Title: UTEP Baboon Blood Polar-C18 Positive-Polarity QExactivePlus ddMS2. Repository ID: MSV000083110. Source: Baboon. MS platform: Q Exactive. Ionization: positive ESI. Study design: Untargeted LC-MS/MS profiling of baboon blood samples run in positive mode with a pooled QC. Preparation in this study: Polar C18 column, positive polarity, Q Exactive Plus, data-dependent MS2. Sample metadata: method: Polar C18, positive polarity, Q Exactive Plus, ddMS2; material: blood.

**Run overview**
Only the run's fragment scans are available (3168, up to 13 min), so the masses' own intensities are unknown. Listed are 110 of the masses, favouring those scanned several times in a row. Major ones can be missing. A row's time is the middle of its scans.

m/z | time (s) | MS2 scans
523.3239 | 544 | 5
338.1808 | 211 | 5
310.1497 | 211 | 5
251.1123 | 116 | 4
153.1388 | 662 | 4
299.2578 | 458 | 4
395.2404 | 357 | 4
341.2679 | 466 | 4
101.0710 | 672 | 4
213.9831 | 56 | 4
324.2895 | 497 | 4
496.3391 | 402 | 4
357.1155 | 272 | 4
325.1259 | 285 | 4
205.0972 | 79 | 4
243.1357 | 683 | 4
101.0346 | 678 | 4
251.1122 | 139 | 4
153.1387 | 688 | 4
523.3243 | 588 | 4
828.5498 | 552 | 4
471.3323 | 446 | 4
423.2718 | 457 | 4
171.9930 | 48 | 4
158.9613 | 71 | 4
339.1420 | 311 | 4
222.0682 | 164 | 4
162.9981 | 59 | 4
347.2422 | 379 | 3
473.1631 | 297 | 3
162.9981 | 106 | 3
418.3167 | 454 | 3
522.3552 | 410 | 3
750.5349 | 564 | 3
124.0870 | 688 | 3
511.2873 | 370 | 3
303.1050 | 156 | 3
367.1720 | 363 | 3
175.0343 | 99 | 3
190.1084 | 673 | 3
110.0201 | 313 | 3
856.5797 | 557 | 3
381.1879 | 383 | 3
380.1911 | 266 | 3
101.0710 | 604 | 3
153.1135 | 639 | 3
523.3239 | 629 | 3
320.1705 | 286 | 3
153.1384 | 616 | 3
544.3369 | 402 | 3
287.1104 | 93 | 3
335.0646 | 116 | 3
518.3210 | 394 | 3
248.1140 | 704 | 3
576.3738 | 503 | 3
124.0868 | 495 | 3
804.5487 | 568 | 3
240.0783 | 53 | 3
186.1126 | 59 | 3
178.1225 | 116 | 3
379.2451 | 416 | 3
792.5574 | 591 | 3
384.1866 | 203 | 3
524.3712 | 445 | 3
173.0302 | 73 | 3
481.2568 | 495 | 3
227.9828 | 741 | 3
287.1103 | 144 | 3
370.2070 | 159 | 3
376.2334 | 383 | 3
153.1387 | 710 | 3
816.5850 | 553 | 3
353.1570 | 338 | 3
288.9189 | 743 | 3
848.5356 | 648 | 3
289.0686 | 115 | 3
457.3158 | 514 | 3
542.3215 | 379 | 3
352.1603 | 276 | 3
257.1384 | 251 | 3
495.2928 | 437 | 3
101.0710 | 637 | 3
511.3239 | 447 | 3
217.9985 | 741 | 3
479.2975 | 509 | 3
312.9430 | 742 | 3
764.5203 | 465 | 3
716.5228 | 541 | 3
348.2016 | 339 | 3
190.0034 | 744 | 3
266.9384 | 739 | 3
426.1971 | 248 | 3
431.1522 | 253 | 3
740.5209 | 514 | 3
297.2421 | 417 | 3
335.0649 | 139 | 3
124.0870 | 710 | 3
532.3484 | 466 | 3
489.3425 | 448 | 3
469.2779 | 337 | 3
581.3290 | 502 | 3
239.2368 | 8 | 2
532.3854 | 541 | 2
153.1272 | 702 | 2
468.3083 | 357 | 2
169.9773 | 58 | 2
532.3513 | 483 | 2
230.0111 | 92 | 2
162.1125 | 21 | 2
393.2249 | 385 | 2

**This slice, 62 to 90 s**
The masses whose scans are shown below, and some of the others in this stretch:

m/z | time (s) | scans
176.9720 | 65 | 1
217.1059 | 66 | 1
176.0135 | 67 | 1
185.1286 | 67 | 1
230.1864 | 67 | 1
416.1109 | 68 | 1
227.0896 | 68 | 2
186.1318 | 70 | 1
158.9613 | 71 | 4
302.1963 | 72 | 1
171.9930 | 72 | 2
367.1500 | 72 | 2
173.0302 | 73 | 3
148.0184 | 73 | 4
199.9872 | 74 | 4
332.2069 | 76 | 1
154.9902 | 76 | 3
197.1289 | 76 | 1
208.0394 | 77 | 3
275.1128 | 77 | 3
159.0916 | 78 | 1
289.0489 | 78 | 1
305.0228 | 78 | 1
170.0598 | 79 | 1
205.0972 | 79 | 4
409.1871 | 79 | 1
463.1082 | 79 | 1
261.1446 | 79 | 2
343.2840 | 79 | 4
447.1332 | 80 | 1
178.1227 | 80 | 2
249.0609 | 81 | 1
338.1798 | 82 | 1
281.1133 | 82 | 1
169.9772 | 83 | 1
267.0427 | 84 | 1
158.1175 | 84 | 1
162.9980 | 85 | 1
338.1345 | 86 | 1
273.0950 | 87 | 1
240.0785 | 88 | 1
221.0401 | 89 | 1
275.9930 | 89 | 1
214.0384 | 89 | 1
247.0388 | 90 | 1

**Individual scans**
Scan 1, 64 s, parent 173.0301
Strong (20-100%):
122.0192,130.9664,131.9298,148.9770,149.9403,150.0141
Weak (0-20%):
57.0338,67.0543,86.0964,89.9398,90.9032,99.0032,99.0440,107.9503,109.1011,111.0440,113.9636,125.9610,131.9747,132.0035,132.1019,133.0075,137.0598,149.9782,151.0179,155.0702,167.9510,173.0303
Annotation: Reads as inorganic or metal-containing ion.

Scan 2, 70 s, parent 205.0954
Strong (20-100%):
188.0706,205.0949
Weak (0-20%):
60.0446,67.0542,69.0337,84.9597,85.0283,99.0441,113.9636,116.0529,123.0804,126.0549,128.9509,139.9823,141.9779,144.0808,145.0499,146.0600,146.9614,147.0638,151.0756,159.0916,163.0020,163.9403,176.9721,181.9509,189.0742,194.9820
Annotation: Low-mass fragments fit 159.0916 C10H11N2+, 151.0756 C9H11O2+, 144.0808 C10H10N+, 99.0441 C5H7O2+, 85.0283 C4H5O2+, 69.0337 C4H5O+, 60.0446 C2H6NO+. Formula: undetermined. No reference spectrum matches.

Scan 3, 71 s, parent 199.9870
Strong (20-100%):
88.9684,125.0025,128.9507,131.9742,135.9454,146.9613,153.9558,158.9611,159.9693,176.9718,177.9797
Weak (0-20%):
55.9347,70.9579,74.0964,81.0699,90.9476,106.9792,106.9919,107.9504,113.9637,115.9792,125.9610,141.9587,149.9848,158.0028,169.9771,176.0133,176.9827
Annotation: Reads as inorganic or metal-containing ion.

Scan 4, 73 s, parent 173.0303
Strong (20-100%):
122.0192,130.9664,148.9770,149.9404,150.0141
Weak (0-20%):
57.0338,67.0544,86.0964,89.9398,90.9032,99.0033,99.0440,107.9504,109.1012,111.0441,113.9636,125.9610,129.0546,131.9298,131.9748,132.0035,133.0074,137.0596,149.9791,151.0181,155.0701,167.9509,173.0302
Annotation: Reads as inorganic or metal-containing ion.

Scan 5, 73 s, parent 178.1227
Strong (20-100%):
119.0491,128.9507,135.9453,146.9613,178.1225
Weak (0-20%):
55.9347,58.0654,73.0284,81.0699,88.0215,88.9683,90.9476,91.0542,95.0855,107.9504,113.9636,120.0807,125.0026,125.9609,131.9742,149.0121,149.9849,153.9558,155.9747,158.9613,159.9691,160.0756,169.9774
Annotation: Ion formula probably C11H16NO+. The call may need more than this one scan. Some main peaks are unassigned, so the spectrum may be mixed.

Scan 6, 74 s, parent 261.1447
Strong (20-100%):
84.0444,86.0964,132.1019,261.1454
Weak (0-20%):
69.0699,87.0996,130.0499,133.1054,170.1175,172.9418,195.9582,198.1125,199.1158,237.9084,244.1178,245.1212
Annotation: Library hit: gamma-Glutamylleucine; C11H20N2O5; [M+H]+; CC(C)CC(NC(=O)CCC(N)C(=O)O)C(=O)O. A positional isomer or stereoisomer could give the same spectrum. Class: Carboxylic acids and derivatives.
Peaks: 261.1454 = precursor; 244.1178 = C11H18NO5+; 198.1125 = C10H16NO3+; 170.1175 = C9H16NO2+; 132.1019 = C6H14NO2+; 130.0499 = C5H8NO3+; 86.0964 = C5H12N+; 84.0444 = C4H6NO+

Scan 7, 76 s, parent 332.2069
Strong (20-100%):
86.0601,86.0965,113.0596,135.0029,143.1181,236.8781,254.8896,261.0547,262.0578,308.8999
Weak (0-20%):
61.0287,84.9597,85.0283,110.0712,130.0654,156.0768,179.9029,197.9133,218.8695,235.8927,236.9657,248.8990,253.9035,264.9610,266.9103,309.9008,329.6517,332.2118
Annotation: Ion formula probably C16H30NO6+. The call may need more than this one scan. Some main peaks are unassigned, so the spectrum may be mixed.

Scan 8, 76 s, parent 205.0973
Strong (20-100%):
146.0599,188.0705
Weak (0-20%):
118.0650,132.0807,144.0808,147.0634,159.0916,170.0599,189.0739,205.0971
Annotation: C11H12N2O2, seen as [M+H]+. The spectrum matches Tryptophan, NC(Cc1c[nH]c2ccccc12)C(=O)O (MSI level 2). The isomer O=C(O)CNCc1c[nH]c2ccccc12 fits about as well. Class: Organoheterocyclic compounds / Indoles and derivatives.
Peaks: 205.0971 = precursor; 188.0705 = C11H10NO2+; 170.0599 = C11H8NO+; 159.0916 = C10H11N2+; 146.0599 = C9H8NO+; 144.0808 = C10H10N+; 132.0807 = C9H10N+; 118.0650 = C8H8N+

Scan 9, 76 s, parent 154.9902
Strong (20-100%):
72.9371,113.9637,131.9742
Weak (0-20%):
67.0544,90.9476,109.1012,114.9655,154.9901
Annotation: Reads as inorganic or metal-containing ion.

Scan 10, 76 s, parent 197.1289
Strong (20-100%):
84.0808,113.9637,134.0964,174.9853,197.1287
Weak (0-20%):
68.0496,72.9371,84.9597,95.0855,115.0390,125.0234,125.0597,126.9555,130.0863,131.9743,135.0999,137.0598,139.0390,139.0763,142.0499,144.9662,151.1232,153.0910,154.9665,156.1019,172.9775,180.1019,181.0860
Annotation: [M+H]+ of C10H16N2O2; best candidate, uncertain: alpha-Amino-1H-pyrrole-1-hexanoic acid, NC(CCCCn1cccc1)C(=O)O.
Peaks: 197.1287 = precursor; 180.1019 = C10H14NO2+; 153.0910 = C9H13O2+; 137.0598 = C8H9O2+; 134.0964 = C9H12N+; 130.0863 = C6H12NO2+; 125.0597 = C7H9O2+; 84.0808 = C5H10N+
Possible structures for C10H16N2O2 [M+H]+ (probability): 0.51 alpha-Amino-1H-pyrrole-1-hexanoic acid, NC(CCCCn1cccc1)C(=O)O; 0.49 none of these

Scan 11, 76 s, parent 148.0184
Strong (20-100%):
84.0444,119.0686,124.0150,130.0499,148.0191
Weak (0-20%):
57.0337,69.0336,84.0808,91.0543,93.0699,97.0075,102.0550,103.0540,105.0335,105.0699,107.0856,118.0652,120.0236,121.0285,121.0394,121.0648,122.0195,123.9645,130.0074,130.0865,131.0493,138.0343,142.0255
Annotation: Low-mass fragments fit 69.0336 C4H5O+, 57.0337 C3H5O+. Formula: undetermined. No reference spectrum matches.

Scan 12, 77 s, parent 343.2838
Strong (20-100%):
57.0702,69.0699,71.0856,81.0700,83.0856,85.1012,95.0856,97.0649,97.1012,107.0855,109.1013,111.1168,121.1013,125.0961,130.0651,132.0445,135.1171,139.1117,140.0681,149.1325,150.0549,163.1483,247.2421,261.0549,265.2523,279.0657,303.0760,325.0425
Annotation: Ion formula C20H39O4+; adduct and structure open. Class: Fatty Acyls.
Peaks: 265.2523 = C18H33O+; 247.2421 = C18H31+; 163.1483 = C12H19+; 149.1325 = C11H17+; 139.1117 = C9H15O+; 135.1171 = C10H15+; 125.0961 = C8H13O+; 121.1013 = C9H13+; 111.1168 = C8H15+; 109.1013 = C8H13+; 107.0855 = C8H11+; 97.1012 = C7H13+; 97.0649 = C6H9O+; 95.0856 = C7H11+; 85.1012 = C6H13+; 83.0856 = C6H11+; 81.0700 = C6H9+; 71.0856 = C5H11+; 69.0699 = C5H9+; 57.0702 = C4H9+

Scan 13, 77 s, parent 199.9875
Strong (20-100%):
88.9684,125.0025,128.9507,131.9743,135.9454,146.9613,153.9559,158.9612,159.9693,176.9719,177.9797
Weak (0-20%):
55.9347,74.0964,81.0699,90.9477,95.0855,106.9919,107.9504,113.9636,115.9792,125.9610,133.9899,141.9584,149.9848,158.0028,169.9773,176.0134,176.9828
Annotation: Reads as inorganic or metal-containing ion.

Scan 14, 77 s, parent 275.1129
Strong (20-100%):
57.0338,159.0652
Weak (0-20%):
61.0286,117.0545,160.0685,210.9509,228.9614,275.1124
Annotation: Ranked ion formulas (unconfirmed): C12H19O7+, score 0.53. If right, neutral C12H18O7, [M+H]+. Under C12H19O7+: assigned ions: 159.0652 C7H11O4+, 117.0545 C5H9O3+, 57.0338 C3H5O+. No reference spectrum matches.

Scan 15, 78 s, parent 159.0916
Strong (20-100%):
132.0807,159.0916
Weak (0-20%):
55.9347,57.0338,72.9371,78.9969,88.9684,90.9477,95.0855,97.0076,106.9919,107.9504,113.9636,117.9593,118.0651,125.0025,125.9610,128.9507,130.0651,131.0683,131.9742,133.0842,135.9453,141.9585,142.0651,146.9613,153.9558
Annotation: Ion formula C10H11N2+; adduct and structure open. A better scan would help confirm this.
Peaks: 159.0916 = precursor; 142.0651 = C10H8N+; 132.0807 = C9H10N+; 130.0651 = C9H8N+; 118.0651 = C8H8N+

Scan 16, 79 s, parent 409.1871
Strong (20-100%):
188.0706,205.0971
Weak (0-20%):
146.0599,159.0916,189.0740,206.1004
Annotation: Elutes with scan 8, and together they fit one molecule, C11H12N2O2, as [M+H]+ there and [2M+H]+ here. The ion is then C22H25N4O4+.
Peaks: 205.0971 = C11H13N2O2+; 188.0706 = C11H10NO2+; 146.0599 = C9H8NO+

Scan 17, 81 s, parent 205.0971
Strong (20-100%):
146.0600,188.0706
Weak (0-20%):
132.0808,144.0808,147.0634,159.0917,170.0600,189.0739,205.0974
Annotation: Tryptophan, C11H12N2O2, [M+H]+, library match (level 2). SMILES NC(Cc1c[nH]c2ccccc12)C(=O)O Ambiguous: O=C(O)CNCc1c[nH]c2ccccc12 fits too. (Indoles and derivatives).
Peaks: 205.0974 = precursor; 188.0706 = C11H10NO2+; 170.0600 = C11H8NO+; 159.0917 = C10H11N2+; 146.0600 = C9H8NO+; 144.0808 = C10H10N+; 132.0808 = C9H10N+

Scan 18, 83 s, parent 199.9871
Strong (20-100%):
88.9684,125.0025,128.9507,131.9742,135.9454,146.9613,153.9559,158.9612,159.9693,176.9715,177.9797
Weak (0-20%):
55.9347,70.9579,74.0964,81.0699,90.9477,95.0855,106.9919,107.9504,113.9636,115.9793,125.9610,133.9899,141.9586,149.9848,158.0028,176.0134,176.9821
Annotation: Reads as inorganic or metal-containing ion.

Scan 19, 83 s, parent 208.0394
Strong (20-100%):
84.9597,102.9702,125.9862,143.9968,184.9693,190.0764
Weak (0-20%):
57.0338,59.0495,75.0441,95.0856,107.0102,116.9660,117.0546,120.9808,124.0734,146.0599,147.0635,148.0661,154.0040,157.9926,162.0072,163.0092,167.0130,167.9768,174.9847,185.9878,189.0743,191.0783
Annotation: Low-mass fragments fit 117.0546 C5H9O3+, 75.0441 C3H7O2+, 57.0338 C3H5O+. Formula: undetermined. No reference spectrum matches.

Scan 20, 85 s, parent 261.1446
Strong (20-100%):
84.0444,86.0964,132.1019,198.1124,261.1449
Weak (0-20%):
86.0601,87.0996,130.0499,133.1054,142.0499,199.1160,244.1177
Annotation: Neutral formula C11H20N2O5 ([M+H]+); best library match gamma-Glutamylleucine, SMILES CC(C)CC(NC(=O)CCC(N)C(=O)O)C(=O)O. Isomers are not excluded. (Carboxylic acids and derivatives).
Peaks: 261.1449 = precursor; 244.1177 = C11H18NO5+; 198.1124 = C10H16NO3+; 142.0499 = C6H8NO3+; 132.1019 = C6H14NO2+; 130.0499 = C5H8NO3+; 86.0964 = C5H12N+; 86.0601 = C4H8NO+; 84.0444 = C4H6NO+

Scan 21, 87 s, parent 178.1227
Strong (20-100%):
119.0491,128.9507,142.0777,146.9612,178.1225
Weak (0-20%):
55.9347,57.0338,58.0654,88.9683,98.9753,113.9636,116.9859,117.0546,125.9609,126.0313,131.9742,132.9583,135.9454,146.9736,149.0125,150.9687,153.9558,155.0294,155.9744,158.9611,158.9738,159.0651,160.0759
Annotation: Likely formula C11H15NO ([M+H]+, ion C11H16NO+).

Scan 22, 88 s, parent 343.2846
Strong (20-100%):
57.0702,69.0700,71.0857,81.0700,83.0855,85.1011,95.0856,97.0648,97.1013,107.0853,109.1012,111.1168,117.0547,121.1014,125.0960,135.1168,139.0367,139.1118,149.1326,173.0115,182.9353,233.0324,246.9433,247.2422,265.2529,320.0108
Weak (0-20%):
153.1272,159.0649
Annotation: Ion formula C20H39O4+; adduct and structure open. Class: Fatty Acyls.
Peaks: 265.2529 = C18H33O+; 247.2422 = C18H31+; 159.0649 = C7H11O4+; 153.1272 = C10H17O+; 149.1326 = C11H17+; 139.1118 = C9H15O+; 135.1168 = C10H15+; 125.0960 = C8H13O+; 121.1014 = C9H13+; 117.0547 = C5H9O3+; 111.1168 = C8H15+; 109.1012 = C8H13+; 107.0853 = C8H11+; 97.1013 = C7H13+; 97.0648 = C6H9O+; 95.0856 = C7H11+; 85.1011 = C6H13+; 83.0855 = C6H11+; 81.0700 = C6H9+; 71.0857 = C5H11+; 69.0700 = C5H9+; 57.0702 = C4H9+

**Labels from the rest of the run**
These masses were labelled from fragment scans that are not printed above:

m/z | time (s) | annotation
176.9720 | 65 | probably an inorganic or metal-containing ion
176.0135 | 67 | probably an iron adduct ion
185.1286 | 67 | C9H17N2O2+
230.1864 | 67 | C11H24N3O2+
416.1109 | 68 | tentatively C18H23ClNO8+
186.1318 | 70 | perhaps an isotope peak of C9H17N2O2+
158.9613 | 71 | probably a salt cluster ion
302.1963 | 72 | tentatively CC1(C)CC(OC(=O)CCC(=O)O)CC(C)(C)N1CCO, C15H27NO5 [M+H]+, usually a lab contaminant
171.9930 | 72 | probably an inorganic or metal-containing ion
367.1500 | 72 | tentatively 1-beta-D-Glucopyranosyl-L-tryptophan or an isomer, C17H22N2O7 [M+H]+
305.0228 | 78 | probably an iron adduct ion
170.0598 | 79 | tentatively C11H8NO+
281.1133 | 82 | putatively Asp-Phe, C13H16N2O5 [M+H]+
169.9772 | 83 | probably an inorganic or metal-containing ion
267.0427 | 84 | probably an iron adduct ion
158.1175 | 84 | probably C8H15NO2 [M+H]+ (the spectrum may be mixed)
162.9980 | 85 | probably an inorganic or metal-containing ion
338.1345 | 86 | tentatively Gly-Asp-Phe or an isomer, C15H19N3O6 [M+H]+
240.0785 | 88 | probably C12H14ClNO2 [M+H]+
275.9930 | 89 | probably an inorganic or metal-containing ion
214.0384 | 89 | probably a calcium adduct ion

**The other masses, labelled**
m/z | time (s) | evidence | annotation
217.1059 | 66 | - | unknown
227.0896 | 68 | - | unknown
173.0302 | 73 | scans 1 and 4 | probably an inorganic or metal-containing ion
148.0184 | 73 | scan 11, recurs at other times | unknown (perhaps background, or a peak's tail)
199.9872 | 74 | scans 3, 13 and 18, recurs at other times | probably an inorganic or metal-containing ion (perhaps background, or a peak's tail)
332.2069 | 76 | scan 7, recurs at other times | tentatively C16H30NO6+ (the spectrum may be mixed) (perhaps background, or a peak's tail)
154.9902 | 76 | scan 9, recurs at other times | probably an inorganic or metal-containing ion (perhaps background, or a peak's tail)
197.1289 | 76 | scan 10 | tentatively alpha-Amino-1H-pyrrole-1-hexanoic acid, C10H16N2O2 [M+H]+
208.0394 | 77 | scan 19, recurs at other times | unknown (perhaps background, or a peak's tail)
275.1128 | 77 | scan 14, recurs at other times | unknown (perhaps background, or a peak's tail)
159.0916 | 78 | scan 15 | probably C10H11N2+
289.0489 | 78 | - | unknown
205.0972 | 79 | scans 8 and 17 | putatively Tryptophan or an isomer, C11H12N2O2 [M+H]+
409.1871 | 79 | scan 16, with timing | probably [2M+H]+ of the molecule that gives 205.0972 (putatively Tryptophan or an isomer)
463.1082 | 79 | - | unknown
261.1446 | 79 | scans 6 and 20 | putatively gamma-Glutamylleucine or an isomer, C11H20N2O5 [M+H]+
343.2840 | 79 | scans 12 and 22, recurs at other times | C20H39O4+ (perhaps background, or a peak's tail)
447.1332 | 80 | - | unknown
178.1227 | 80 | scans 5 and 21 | probably C11H15NO [M+H]+
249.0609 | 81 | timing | probably [M+2Na-H]+ of the molecule that gives 205.0972 (putatively Tryptophan or an isomer)
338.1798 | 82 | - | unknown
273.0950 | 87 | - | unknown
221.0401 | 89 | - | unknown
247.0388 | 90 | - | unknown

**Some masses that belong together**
- At 79 s, 3 masses probably come from one molecule, putatively Tryptophan or an isomer (C11H12N2O2): 205.0972 [M+H]+, 249.0609 [M+2Na-H]+ and 409.1871 [2M+H]+.